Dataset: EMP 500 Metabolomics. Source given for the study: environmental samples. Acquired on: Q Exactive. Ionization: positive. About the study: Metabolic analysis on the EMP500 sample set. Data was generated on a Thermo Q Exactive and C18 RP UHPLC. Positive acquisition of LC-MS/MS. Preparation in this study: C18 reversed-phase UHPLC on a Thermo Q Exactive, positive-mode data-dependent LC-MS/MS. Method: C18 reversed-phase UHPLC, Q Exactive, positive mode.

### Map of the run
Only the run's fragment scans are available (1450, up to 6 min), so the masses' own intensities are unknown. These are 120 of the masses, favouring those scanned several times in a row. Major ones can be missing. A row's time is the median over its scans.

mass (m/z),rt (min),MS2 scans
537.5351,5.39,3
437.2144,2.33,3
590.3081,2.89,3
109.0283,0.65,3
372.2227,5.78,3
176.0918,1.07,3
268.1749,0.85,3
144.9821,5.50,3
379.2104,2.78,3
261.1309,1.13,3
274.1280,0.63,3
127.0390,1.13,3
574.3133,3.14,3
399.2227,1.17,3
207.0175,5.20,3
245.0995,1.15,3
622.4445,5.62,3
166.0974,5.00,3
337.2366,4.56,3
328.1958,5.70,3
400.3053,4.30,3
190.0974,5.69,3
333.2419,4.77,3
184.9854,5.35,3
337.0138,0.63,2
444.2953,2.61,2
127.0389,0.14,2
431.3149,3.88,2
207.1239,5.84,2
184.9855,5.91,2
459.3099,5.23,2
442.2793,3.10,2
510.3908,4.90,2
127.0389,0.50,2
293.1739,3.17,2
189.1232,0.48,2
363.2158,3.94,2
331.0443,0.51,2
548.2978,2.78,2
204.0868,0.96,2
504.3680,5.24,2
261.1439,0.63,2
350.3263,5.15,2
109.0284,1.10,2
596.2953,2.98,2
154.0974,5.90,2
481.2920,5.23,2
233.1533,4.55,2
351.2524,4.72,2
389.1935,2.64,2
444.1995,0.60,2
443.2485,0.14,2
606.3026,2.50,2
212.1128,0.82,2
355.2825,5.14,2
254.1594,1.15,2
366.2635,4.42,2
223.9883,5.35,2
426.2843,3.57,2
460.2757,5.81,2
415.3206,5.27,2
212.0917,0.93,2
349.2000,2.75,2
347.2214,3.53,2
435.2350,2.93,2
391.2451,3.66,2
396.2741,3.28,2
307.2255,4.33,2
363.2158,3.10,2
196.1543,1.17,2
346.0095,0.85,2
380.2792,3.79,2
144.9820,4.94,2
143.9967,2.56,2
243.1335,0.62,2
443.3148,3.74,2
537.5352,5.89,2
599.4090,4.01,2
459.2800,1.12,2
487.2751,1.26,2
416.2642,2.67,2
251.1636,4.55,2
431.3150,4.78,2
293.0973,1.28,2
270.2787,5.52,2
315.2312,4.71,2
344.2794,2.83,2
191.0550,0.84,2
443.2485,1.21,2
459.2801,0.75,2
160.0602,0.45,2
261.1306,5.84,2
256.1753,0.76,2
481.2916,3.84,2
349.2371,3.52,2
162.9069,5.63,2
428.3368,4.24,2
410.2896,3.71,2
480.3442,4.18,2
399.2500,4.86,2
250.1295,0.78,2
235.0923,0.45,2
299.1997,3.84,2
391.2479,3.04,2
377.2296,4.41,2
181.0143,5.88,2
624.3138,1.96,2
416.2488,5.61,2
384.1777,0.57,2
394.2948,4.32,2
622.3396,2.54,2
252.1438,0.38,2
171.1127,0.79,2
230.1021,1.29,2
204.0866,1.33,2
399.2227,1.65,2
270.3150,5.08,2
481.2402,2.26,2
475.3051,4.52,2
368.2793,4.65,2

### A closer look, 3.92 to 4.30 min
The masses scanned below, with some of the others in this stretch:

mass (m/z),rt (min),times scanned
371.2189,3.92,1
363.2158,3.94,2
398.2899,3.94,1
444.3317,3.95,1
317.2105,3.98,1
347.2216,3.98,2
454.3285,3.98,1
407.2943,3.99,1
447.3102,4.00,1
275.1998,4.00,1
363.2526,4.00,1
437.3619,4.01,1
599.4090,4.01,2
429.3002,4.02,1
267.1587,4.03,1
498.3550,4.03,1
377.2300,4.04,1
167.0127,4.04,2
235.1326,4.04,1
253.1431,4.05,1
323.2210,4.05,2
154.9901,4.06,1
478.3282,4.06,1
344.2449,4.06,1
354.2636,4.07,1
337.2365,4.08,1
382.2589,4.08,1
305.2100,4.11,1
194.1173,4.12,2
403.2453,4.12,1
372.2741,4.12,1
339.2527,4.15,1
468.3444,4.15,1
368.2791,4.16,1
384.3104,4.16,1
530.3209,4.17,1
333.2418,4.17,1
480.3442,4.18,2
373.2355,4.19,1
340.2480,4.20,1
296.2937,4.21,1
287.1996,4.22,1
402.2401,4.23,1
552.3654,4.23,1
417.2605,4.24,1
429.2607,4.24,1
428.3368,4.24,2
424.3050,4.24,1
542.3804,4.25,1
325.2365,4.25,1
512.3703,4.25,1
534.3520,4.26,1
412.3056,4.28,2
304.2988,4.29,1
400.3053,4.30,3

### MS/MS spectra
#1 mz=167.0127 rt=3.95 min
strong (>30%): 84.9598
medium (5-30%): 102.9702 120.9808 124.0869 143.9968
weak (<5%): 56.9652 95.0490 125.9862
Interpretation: Likely inorganic or metal-containing ion. (p = 0.80)

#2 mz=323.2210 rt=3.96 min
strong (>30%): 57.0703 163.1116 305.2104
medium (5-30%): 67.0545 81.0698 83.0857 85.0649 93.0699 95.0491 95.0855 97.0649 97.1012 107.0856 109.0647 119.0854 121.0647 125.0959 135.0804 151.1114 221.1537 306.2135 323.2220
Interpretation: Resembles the [M+H-H2O]+ spectrum of FA 18:3;O2 (m/z 293.2111); the precursor differs by +CH2O. That gives C19H31O4+. The scaffold is a hypothesis.
Peak assignments: 67.0545: C5H7+; 81.0698: C6H9+; 83.0857: C6H11+; 85.0649: C5H9O+; 93.0699: C7H9+; 95.0491: C6H7O+; 95.0855: C7H11+; 97.0649: C6H9O+; 97.1012: C7H13+; 107.0856: C8H11+; 109.0647: C7H9O+; 119.0854: C9H11+; 121.0647: C8H9O+; 125.0959: C8H13O+; 135.0804: C9H11O+; 151.1114: C10H15O+; 163.1116: C11H15O+; 305.2104: C19H29O3+ (H2O lost); 323.2220: precursor

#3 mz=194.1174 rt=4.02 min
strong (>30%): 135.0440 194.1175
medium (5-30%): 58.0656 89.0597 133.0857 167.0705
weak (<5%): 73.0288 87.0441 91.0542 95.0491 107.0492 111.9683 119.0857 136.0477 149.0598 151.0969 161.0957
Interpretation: Composition C11H16NO2+; not identified further. (p = 1.00).
Ranked candidates for C11H16NO2 [M]+: (4-carboxyphenyl)methyl-trimethylazanium, C[N+](C)(C)Cc1ccc(C(=O)O)cc1 0.15; something else 0.85
Peak assignments: 58.0656: C3H8N+; 87.0441: C4H7O2+; 95.0491: C6H7O+ (C5H9NO lost); 107.0492: C7H7O+ (C4H9NO lost); 119.0857: C9H11+ (C2H5NO2 lost); 135.0440: C8H7O2+ (C3H9N lost); 194.1175: precursor

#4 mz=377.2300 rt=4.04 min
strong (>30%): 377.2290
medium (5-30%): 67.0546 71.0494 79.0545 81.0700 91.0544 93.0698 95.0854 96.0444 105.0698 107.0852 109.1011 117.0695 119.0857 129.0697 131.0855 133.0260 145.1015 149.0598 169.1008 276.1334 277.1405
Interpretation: C20H34NaO5+; most likely C20H34O5 as [M+Na]+. No structure assigned. (p = 0.77).
Ranked candidates for C20H34O5 [M+Na]+: alprostadil, CCCCCC(O)C=CC1C(O)CC(=O)C1CCCCCCC(=O)O 0.13; Prostaglandin H1, CCCCCC(O)C=CC1C2CC(OO2)C1CCCCCCC(=O)O 0.06; something else 0.81
Peak assignments: 67.0546: C5H7+; 71.0494: C4H7O+; 79.0545: C6H7+; 81.0700: C6H9+; 91.0544: C7H7+; 93.0698: C7H9+; 95.0854: C7H11+; 105.0698: C8H9+; 107.0852: C8H11+; 109.1011: C8H13+; 117.0695: C9H9+; 119.0857: C9H11+; 129.0697: C10H9+; 131.0855: C10H11+; 133.0260: C6H6NaO2+; 145.1015: C11H13+; 149.0598: C9H9O2+; 169.1008: C13H13+; 276.1334: C14H21NaO4+•; 277.1405: C14H22NaO4+; 377.2290: precursor

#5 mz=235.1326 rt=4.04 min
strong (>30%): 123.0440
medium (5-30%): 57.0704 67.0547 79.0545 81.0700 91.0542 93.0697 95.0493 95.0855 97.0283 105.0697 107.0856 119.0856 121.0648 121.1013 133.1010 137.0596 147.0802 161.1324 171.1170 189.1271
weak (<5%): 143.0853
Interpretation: Composition C14H19O3+; not identified further. (p = 1.00).
Peak assignments: 57.0704: C4H9+; 67.0547: C5H7+; 79.0545: C6H7+; 81.0700: C6H9+; 91.0542: C7H7+; 93.0697: C7H9+; 95.0493: C6H7O+; 95.0855: C7H11+; 97.0283: C5H5O2+; 105.0697: C8H9+; 107.0856: C8H11+; 119.0856: C9H11+; 121.0648: C8H9O+; 121.1013: C9H13+; 123.0440: C7H7O2+; 133.1010: C10H13+; 137.0596: C8H9O2+ (C6H10O lost); 143.0853: C11H11+ (C3H8O3 lost); 147.0802: C10H11O+ (C4H8O2 lost); 161.1324: C12H17+ (C2H2O3 lost); 171.1170: C13H15+ (CH2O2 + H2O lost); 189.1271: C13H17O+ (CH2O2 lost)

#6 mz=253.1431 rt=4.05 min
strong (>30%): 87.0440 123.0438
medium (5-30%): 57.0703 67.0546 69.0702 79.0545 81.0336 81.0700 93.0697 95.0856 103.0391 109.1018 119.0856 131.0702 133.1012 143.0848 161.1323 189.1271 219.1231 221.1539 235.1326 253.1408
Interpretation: Composition C14H21O4+; not identified further. Another ion of the same compound would help confirm this. (p = 0.98).
Peak assignments: 57.0703: C4H9+; 67.0546: C5H7+; 69.0702: C5H9+; 79.0545: C6H7+; 81.0336: C5H5O+; 81.0700: C6H9+; 87.0440: C4H7O2+; 93.0697: C7H9+; 95.0856: C7H11+; 103.0391: C4H7O3+; 109.1018: C8H13+; 119.0856: C9H11+; 123.0438: C7H7O2+; 131.0702: C6H11O3+; 133.1012: C10H13+; 143.0848: C11H11+; 161.1323: C12H17+ (C2H4O4 lost); 189.1271: C13H17O+ (CH2O2 + H2O lost); 235.1326: C14H19O3+ (H2O lost); 253.1408: precursor

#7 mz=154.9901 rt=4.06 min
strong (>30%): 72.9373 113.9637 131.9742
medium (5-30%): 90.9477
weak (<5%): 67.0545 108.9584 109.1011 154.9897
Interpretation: Likely inorganic or metal-containing ion. (p = 0.80)

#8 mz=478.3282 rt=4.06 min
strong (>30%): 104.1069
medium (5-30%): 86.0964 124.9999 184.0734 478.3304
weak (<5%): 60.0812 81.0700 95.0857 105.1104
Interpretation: Likely the lipid LPC O-16:2 (C24H48NO6P, [M+H]+). (p = 0.80).
Peak assignments: 60.0812: C3H10N+; 86.0964: C5H12N+; 104.1069: C5H14NO+; 124.9999: C2H6O4P+; 184.0734: C5H15NO4P+; 478.3304: precursor

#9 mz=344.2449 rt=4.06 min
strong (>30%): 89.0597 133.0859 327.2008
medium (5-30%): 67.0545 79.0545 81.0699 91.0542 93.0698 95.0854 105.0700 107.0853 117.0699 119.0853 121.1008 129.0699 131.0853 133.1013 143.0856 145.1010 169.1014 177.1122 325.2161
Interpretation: Small ions: 143.0856 C11H11+, 133.1013 C10H13+, 133.0859 C6H13O3+, 131.0853 C10H11+, 129.0699 C10H9+, 121.1008 C9H13+, 119.0853 C9H11+, 117.0699 C9H9+, 107.0853 C8H11+, 105.0700 C8H9+, 95.0854 C7H11+, 93.0698 C7H9+, 91.0542 C7H7+, 89.0597 C4H9O2+, 81.0699 C6H9+, 79.0545 C6H7+, 67.0545 C5H7+. Often a marker: 133.0859 (polyethylene glycol unit), 89.0597 (polyethylene glycol unit); isomers are possible. No formula scored well. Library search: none.

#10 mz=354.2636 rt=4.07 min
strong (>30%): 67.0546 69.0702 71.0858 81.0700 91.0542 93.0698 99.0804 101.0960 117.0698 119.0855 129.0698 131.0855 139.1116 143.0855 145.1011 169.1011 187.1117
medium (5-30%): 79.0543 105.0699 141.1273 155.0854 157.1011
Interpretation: Composition C20H36NO4+; not identified further. (p = 1.00).
Peak assignments: 67.0546: C5H7+; 69.0702: C5H9+; 71.0858: C5H11+; 79.0543: C6H7+; 81.0700: C6H9+; 91.0542: C7H7+; 93.0698: C7H9+; 99.0804: C6H11O+; 101.0960: C6H13O+; 105.0699: C8H9+; 117.0698: C9H9+; 119.0855: C9H11+; 129.0698: C10H9+; 131.0855: C10H11+; 139.1116: C9H15O+; 141.1273: C9H17O+; 143.0855: C11H11+; 145.1011: C11H13+; 155.0854: C12H11+; 157.1011: C12H13+; 169.1011: C13H13+; 187.1117: C13H15O+

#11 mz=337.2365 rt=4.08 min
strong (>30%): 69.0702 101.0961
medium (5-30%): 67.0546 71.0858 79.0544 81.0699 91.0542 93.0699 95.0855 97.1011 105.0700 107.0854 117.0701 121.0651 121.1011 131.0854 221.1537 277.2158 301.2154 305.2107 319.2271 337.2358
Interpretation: Composition C20H33O4+; not identified further. (p = 1.00).
Peak assignments: 67.0546: C5H7+; 69.0702: C5H9+; 71.0858: C5H11+; 79.0544: C6H7+; 81.0699: C6H9+; 91.0542: C7H7+; 93.0699: C7H9+; 95.0855: C7H11+; 97.1011: C7H13+; 101.0961: C6H13O+; 105.0700: C8H9+; 107.0854: C8H11+; 117.0701: C9H9+; 121.0651: C8H9O+; 121.1011: C9H13+; 131.0854: C10H11+; 221.1537: C14H21O2+; 277.2158: C18H29O2+ (C2H4O2 lost); 301.2154: C20H29O2+ (2 H2O lost); 305.2107: C19H29O3+ (CH4O lost); 319.2271: C20H31O3+ (H2O lost); 337.2358: precursor

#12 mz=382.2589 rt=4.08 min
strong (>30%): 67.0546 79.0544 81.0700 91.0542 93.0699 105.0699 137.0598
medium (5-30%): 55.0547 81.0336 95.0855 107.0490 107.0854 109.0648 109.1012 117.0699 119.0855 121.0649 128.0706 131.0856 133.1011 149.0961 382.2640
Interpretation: C21H36NO5+; most likely C21H32O5 as [M+NH4]+. No structure assigned. (p = 0.96).
Peak assignments: 55.0547: C4H7+; 67.0546: C5H7+; 79.0544: C6H7+; 81.0336: C5H5O+; 81.0700: C6H9+; 91.0542: C7H7+; 93.0699: C7H9+; 95.0855: C7H11+; 105.0699: C8H9+; 107.0490: C7H7O+; 107.0854: C8H11+; 109.0648: C7H9O+; 109.1012: C8H13+; 117.0699: C9H9+; 119.0855: C9H11+; 121.0649: C8H9O+; 131.0856: C10H11+; 133.1011: C10H13+; 137.0598: C8H9O2+; 149.0961: C10H13O+

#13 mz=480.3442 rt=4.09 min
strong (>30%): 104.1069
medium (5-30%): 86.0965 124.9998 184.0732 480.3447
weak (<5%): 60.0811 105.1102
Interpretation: Composition C24H51NO6P+; not identified further. (p = 1.00). Class: Glycerophospholipids.
Peak assignments: 60.0811: C3H10N+; 86.0965: C5H12N+; 104.1069: C5H14NO+; 124.9998: C2H6O4P+; 184.0732: C5H15NO4P+; 480.3447: precursor

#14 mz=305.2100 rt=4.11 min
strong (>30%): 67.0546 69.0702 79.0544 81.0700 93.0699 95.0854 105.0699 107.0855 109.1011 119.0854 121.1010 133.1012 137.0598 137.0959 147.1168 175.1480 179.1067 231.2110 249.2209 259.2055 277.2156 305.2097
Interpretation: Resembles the [M+H-H2O]+ spectrum of FA 18:4;O (m/z 275.2006); the precursor differs by +CH2O. Ion formula C19H29O3+. The scaffold is a hypothesis.
Peak assignments: 67.0546: C5H7+; 69.0702: C5H9+; 79.0544: C6H7+; 81.0700: C6H9+; 93.0699: C7H9+; 95.0854: C7H11+; 105.0699: C8H9+; 107.0855: C8H11+; 109.1011: C8H13+; 119.0854: C9H11+; 121.1010: C9H13+; 133.1012: C10H13+; 137.0598: C8H9O2+; 137.0959: C9H13O+; 147.1168: C11H15+; 179.1067: C11H15O2+; 259.2055: C18H27O+ (CH2O2 lost); 305.2097: precursor

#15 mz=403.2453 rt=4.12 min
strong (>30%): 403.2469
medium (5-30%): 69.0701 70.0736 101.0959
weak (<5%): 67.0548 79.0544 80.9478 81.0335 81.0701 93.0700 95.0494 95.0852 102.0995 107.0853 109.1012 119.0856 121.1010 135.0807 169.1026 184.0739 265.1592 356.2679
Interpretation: C22H36NaO5+; most likely C22H36O5 as [M+Na]+. No structure assigned. (p = 0.83).
Ranked candidates for C22H36O5 [M+Na]+: CC(=O)OC1C(O)C(C)=C(CCC(C)CC(=O)O)C2(C)CCCC(C)(C)C12 0.35; something else 0.65
Peak assignments: 67.0548: C5H7+; 69.0701: C5H9+; 79.0544: C6H7+; 81.0335: C5H5O+; 81.0701: C6H9+; 93.0700: C7H9+; 95.0494: C6H7O+; 95.0852: C7H11+; 101.0959: C6H13O+; 107.0853: C8H11+; 109.1012: C8H13+; 119.0856: C9H11+; 121.1010: C9H13+; 135.0807: C9H11O+; 265.1592: C19H21O+; 403.2469: precursor

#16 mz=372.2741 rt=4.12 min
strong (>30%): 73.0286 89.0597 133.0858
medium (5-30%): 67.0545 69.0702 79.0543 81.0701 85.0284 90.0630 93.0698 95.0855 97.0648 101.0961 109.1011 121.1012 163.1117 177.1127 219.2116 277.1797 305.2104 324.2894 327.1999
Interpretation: Elutes with scan 4, and together they fit one molecule, C20H34O5, as [M+Na]+ there and [M+NH4]+ here. That would make the ion C20H38NO5+.
Peak assignments: 67.0545: C5H7+; 69.0702: C5H9+; 73.0286: C3H5O2+; 79.0543: C6H7+; 81.0701: C6H9+; 85.0284: C4H5O2+; 93.0698: C7H9+; 95.0855: C7H11+; 97.0648: C6H9O+; 101.0961: C6H13O+; 109.1011: C8H13+; 121.1012: C9H13+; 163.1117: C11H15O+; 219.2116: C16H27+; 277.1797: C17H25O3+; 305.2104: C19H29O3+

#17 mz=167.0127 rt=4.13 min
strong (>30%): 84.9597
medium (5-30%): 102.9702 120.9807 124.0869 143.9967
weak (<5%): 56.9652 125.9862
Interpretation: Likely inorganic or metal-containing ion. (p = 0.80)

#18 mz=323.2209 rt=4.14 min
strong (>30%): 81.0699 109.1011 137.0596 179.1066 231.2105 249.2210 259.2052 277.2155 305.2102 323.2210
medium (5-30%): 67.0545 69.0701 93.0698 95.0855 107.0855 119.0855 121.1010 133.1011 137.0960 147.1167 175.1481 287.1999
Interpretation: Composition C19H31O4+; not identified further. (p = 0.99).
Peak assignments: 67.0545: C5H7+; 69.0701: C5H9+; 81.0699: C6H9+; 93.0698: C7H9+; 95.0855: C7H11+; 107.0855: C8H11+; 109.1011: C8H13+; 119.0855: C9H11+; 121.1010: C9H13+; 133.1011: C10H13+; 137.0596: C8H9O2+; 137.0960: C9H13O+; 147.1167: C11H15+; 175.1481: C13H19+; 179.1066: C11H15O2+; 231.2105: C17H27+ (C2H4O4 lost); 249.2210: C17H29O+ (C2H2O3 lost); 259.2052: C18H27O+ (CH2O2 + H2O lost); 277.2155: C18H29O2+ (CH2O2 lost); 287.1999: C19H27O2+ (2 H2O lost); 305.2102: C19H29O3+ (H2O lost); 323.2210: precursor

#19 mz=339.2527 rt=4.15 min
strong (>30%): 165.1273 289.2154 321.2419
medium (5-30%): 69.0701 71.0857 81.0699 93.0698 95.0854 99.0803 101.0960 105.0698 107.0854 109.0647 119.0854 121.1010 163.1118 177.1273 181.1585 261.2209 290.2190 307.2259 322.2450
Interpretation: Composition C20H35O4+; not identified further. (p = 1.00).
Peak assignments: 69.0701: C5H9+; 71.0857: C5H11+; 81.0699: C6H9+; 93.0698: C7H9+; 95.0854: C7H11+; 99.0803: C6H11O+; 101.0960: C6H13O+; 105.0698: C8H9+; 107.0854: C8H11+; 109.0647: C7H9O+; 119.0854: C9H11+; 121.1010: C9H13+; 163.1118: C11H15O+; 165.1273: C11H17O+; 177.1273: C12H17O+; 181.1585: C12H21O+; 261.2209: C18H29O+ (C2H6O3 lost); 289.2154: C19H29O2+; 307.2259: C19H31O3+ (CH4O lost); 321.2419: C20H33O3+ (H2O lost)

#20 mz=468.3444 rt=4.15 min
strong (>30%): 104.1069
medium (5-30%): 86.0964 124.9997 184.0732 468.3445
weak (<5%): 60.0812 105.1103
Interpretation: Likely the lipid LPC O-15:0 (C23H50NO6P, [M+H]+). (p = 0.84).
Peak assignments: 86.0964: C5H12N+; 104.1069: C5H14NO+; 124.9997: C2H6O4P+; 184.0732: C5H15NO4P+; 468.3445: precursor

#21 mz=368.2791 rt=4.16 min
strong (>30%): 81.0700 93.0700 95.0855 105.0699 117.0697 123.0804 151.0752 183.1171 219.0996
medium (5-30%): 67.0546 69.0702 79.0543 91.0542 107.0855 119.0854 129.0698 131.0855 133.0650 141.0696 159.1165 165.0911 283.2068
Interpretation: Composition C21H38NO4+; not identified further. (p = 1.00).
Peak assignments: 67.0546: C5H7+; 69.0702: C5H9+; 79.0543: C6H7+; 81.0700: C6H9+; 91.0542: C7H7+; 93.0700: C7H9+; 95.0855: C7H11+; 105.0699: C8H9+; 107.0855: C8H11+; 117.0697: C9H9+; 119.0854: C9H11+; 123.0804: C8H11O+; 129.0698: C10H9+; 131.0855: C10H11+; 133.0650: C9H9O+; 141.0696: C11H9+; 151.0752: C9H11O2+; 159.1165: C12H15+; 165.0911: C10H13O2+; 183.1171: C14H15+; 283.2068: C20H27O+

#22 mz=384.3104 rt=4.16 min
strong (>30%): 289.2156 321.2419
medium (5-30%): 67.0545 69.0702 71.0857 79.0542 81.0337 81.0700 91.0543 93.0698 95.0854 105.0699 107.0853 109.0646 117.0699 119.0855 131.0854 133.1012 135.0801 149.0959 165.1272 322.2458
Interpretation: C22H42NO4+; most likely C22H38O4 as [M+NH4]+. No structure assigned. (p = 0.90).
Peak assignments: 67.0545: C5H7+; 69.0702: C5H9+; 71.0857: C5H11+; 79.0542: C6H7+; 81.0337: C5H5O+; 81.0700: C6H9+; 91.0543: C7H7+; 93.0698: C7H9+; 95.0854: C7H11+; 105.0699: C8H9+; 107.0853: C8H11+; 109.0646: C7H9O+; 117.0699: C9H9+; 119.0855: C9H11+; 131.0854: C10H11+; 133.1012: C10H13+; 135.0801: C9H11O+; 149.0959: C10H13O+; 165.1272: C11H17O+; 289.2156: C19H29O2+; 321.2419: C20H33O3+

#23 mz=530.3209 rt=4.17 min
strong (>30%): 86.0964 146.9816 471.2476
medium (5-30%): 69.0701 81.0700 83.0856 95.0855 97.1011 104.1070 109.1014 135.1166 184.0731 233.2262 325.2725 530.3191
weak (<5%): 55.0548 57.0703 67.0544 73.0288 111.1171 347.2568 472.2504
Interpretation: Likely the lipid LPC 17:1 (C25H50NO7P, [M+Na]+). (p = 0.90).
Peak assignments: 69.0701: C5H9+; 81.0700: C6H9+; 83.0856: C6H11+; 86.0964: C5H12N+; 95.0855: C7H11+; 97.1011: C7H13+; 104.1070: C5H14NO+; 109.1014: C8H13+; 135.1166: C10H15+; 146.9816: C2H5NaO4P+; 233.2262: C17H29+; 471.2476: C22H41NaO7P+ (C3H9N lost); 530.3191: precursor

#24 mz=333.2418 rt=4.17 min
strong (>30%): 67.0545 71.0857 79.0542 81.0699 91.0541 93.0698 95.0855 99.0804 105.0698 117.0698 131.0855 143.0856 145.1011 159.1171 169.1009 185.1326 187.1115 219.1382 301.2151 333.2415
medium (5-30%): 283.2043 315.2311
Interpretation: Composition C21H33O3+; not identified further. (p = 1.00).
Peak assignments: 67.0545: C5H7+; 71.0857: C5H11+; 79.0542: C6H7+; 81.0699: C6H9+; 91.0541: C7H7+; 93.0698: C7H9+; 95.0855: C7H11+; 99.0804: C6H11O+; 105.0698: C8H9+; 117.0698: C9H9+; 131.0855: C10H11+; 143.0856: C11H11+; 145.1011: C11H13+; 159.1171: C12H15+; 169.1009: C13H13+; 185.1326: C14H17+; 187.1115: C13H15O+; 219.1382: C14H19O2+; 283.2043: C20H27O+; 301.2151: C20H29O2+ (CH4O lost); 315.2311: C21H31O2+ (H2O lost); 333.2415: precursor

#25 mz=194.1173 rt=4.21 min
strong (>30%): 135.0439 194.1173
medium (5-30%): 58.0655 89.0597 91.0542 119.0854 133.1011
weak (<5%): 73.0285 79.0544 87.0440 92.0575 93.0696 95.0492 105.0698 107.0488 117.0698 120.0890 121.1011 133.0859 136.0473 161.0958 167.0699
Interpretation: Composition C11H16NO2+; not identified further. (p = 0.99).
Ranked candidates: (3-carboxyphenyl)methyl-trimethylazanium, C[N+](C)(C)Cc1cccc(C(=O)O)c1 as [M]+ 0.44; CNC(C)Cc1cccc(C(=O)O)c1 as [M+H]+ (in silico) 0.03; something else 0.53
Peak assignments: 58.0655: C3H8N+; 79.0544: C6H7+; 87.0440: C4H7O2+; 91.0542: C7H7+; 93.0696: C7H9+; 95.0492: C6H7O+ (C5H9NO lost); 105.0698: C8H9+ (C3H7NO2 lost); 107.0488: C7H7O+ (C4H9NO lost); 119.0854: C9H11+ (C2H5NO2 lost); 133.1011: C10H13+ (CH3NO2 lost); 135.0439: C8H7O2+ (C3H9N lost); 194.1173: precursor

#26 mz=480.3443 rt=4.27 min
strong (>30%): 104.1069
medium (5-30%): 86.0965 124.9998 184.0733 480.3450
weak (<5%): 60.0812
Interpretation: Composition C24H51NO6P+; not identified further. (p = 1.00). Class: Glycerophospholipids.
Peak assignments: 60.0812: C3H10N+; 86.0965: C5H12N+; 104.1069: C5H14NO+; 124.9998: C2H6O4P+; 184.0733: C5H15NO4P+; 480.3450: precursor

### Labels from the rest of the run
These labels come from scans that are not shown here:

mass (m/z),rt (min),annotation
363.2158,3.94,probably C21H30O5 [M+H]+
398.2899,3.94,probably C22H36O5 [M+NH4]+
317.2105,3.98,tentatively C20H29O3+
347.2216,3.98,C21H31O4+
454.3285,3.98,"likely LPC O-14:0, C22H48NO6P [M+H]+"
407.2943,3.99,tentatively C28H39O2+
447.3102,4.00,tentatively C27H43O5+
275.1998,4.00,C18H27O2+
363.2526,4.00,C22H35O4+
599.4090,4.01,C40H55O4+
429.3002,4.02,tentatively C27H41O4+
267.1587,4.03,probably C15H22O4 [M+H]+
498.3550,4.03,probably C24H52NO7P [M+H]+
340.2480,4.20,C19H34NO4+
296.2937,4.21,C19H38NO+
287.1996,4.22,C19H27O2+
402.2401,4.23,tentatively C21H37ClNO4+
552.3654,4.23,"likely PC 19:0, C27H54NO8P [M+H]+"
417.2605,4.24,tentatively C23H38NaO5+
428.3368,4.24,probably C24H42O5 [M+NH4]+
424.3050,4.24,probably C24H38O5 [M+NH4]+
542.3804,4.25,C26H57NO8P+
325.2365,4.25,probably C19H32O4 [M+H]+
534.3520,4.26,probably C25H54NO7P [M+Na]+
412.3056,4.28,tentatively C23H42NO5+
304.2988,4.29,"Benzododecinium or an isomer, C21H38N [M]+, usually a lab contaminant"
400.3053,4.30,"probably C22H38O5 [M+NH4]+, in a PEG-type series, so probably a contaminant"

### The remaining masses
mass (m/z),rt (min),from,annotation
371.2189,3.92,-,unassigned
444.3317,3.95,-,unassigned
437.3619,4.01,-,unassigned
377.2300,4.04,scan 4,probably C20H34O5 [M+Na]+
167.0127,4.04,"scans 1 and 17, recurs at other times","probably an inorganic or metal-containing ion (perhaps background, or a peak's tail)"
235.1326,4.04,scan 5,C14H19O3+
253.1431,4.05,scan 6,probably C14H21O4+
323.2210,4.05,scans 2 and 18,C19H31O4+
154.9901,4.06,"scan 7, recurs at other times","probably an inorganic or metal-containing ion (perhaps background, or a peak's tail)"
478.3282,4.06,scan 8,"likely LPC O-16:2, C24H48NO6P [M+H]+"
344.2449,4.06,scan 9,unassigned
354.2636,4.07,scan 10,C20H36NO4+
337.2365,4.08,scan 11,C20H33O4+
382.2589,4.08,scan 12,probably C21H32O5 [M+NH4]+
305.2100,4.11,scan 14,C19H29O3+
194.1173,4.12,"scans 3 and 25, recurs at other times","C11H16NO2+ (perhaps background, or a peak's tail)"
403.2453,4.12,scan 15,probably C22H36O5 [M+Na]+
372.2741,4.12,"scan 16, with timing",probably [M+NH4]+ of the molecule that gives 377.2300 (C20H34O5)
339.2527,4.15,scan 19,C20H35O4+
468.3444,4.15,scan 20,"likely LPC O-15:0, C23H50NO6P [M+H]+"
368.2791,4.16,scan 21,C21H38NO4+
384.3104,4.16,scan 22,probably C22H38O4 [M+NH4]+
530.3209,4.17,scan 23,"likely LPC 17:1, C25H50NO7P [M+Na]+"
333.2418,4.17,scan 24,C21H33O3+
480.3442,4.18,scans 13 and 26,C24H51NO6P+
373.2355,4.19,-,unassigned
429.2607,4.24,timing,probably [M+Na]+ of the molecule that gives 424.3050 (C24H38O5)
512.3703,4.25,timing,probably [M+H]+ of the molecule that gives 534.3520 (C25H54NO7P)

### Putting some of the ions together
- At 4.04 min, 2 masses probably come from one molecule, C20H34O5: 377.2300 [M+Na]+ and 372.2741 [M+NH4]+.
- At 4.24 min, 2 masses probably come from one molecule, C24H38O5: 424.3050 [M+NH4]+ and 429.2607 [M+Na]+.
- At 4.26 min, 2 masses probably come from one molecule, C25H54NO7P: 534.3520 [M+Na]+ and 512.3703 [M+H]+.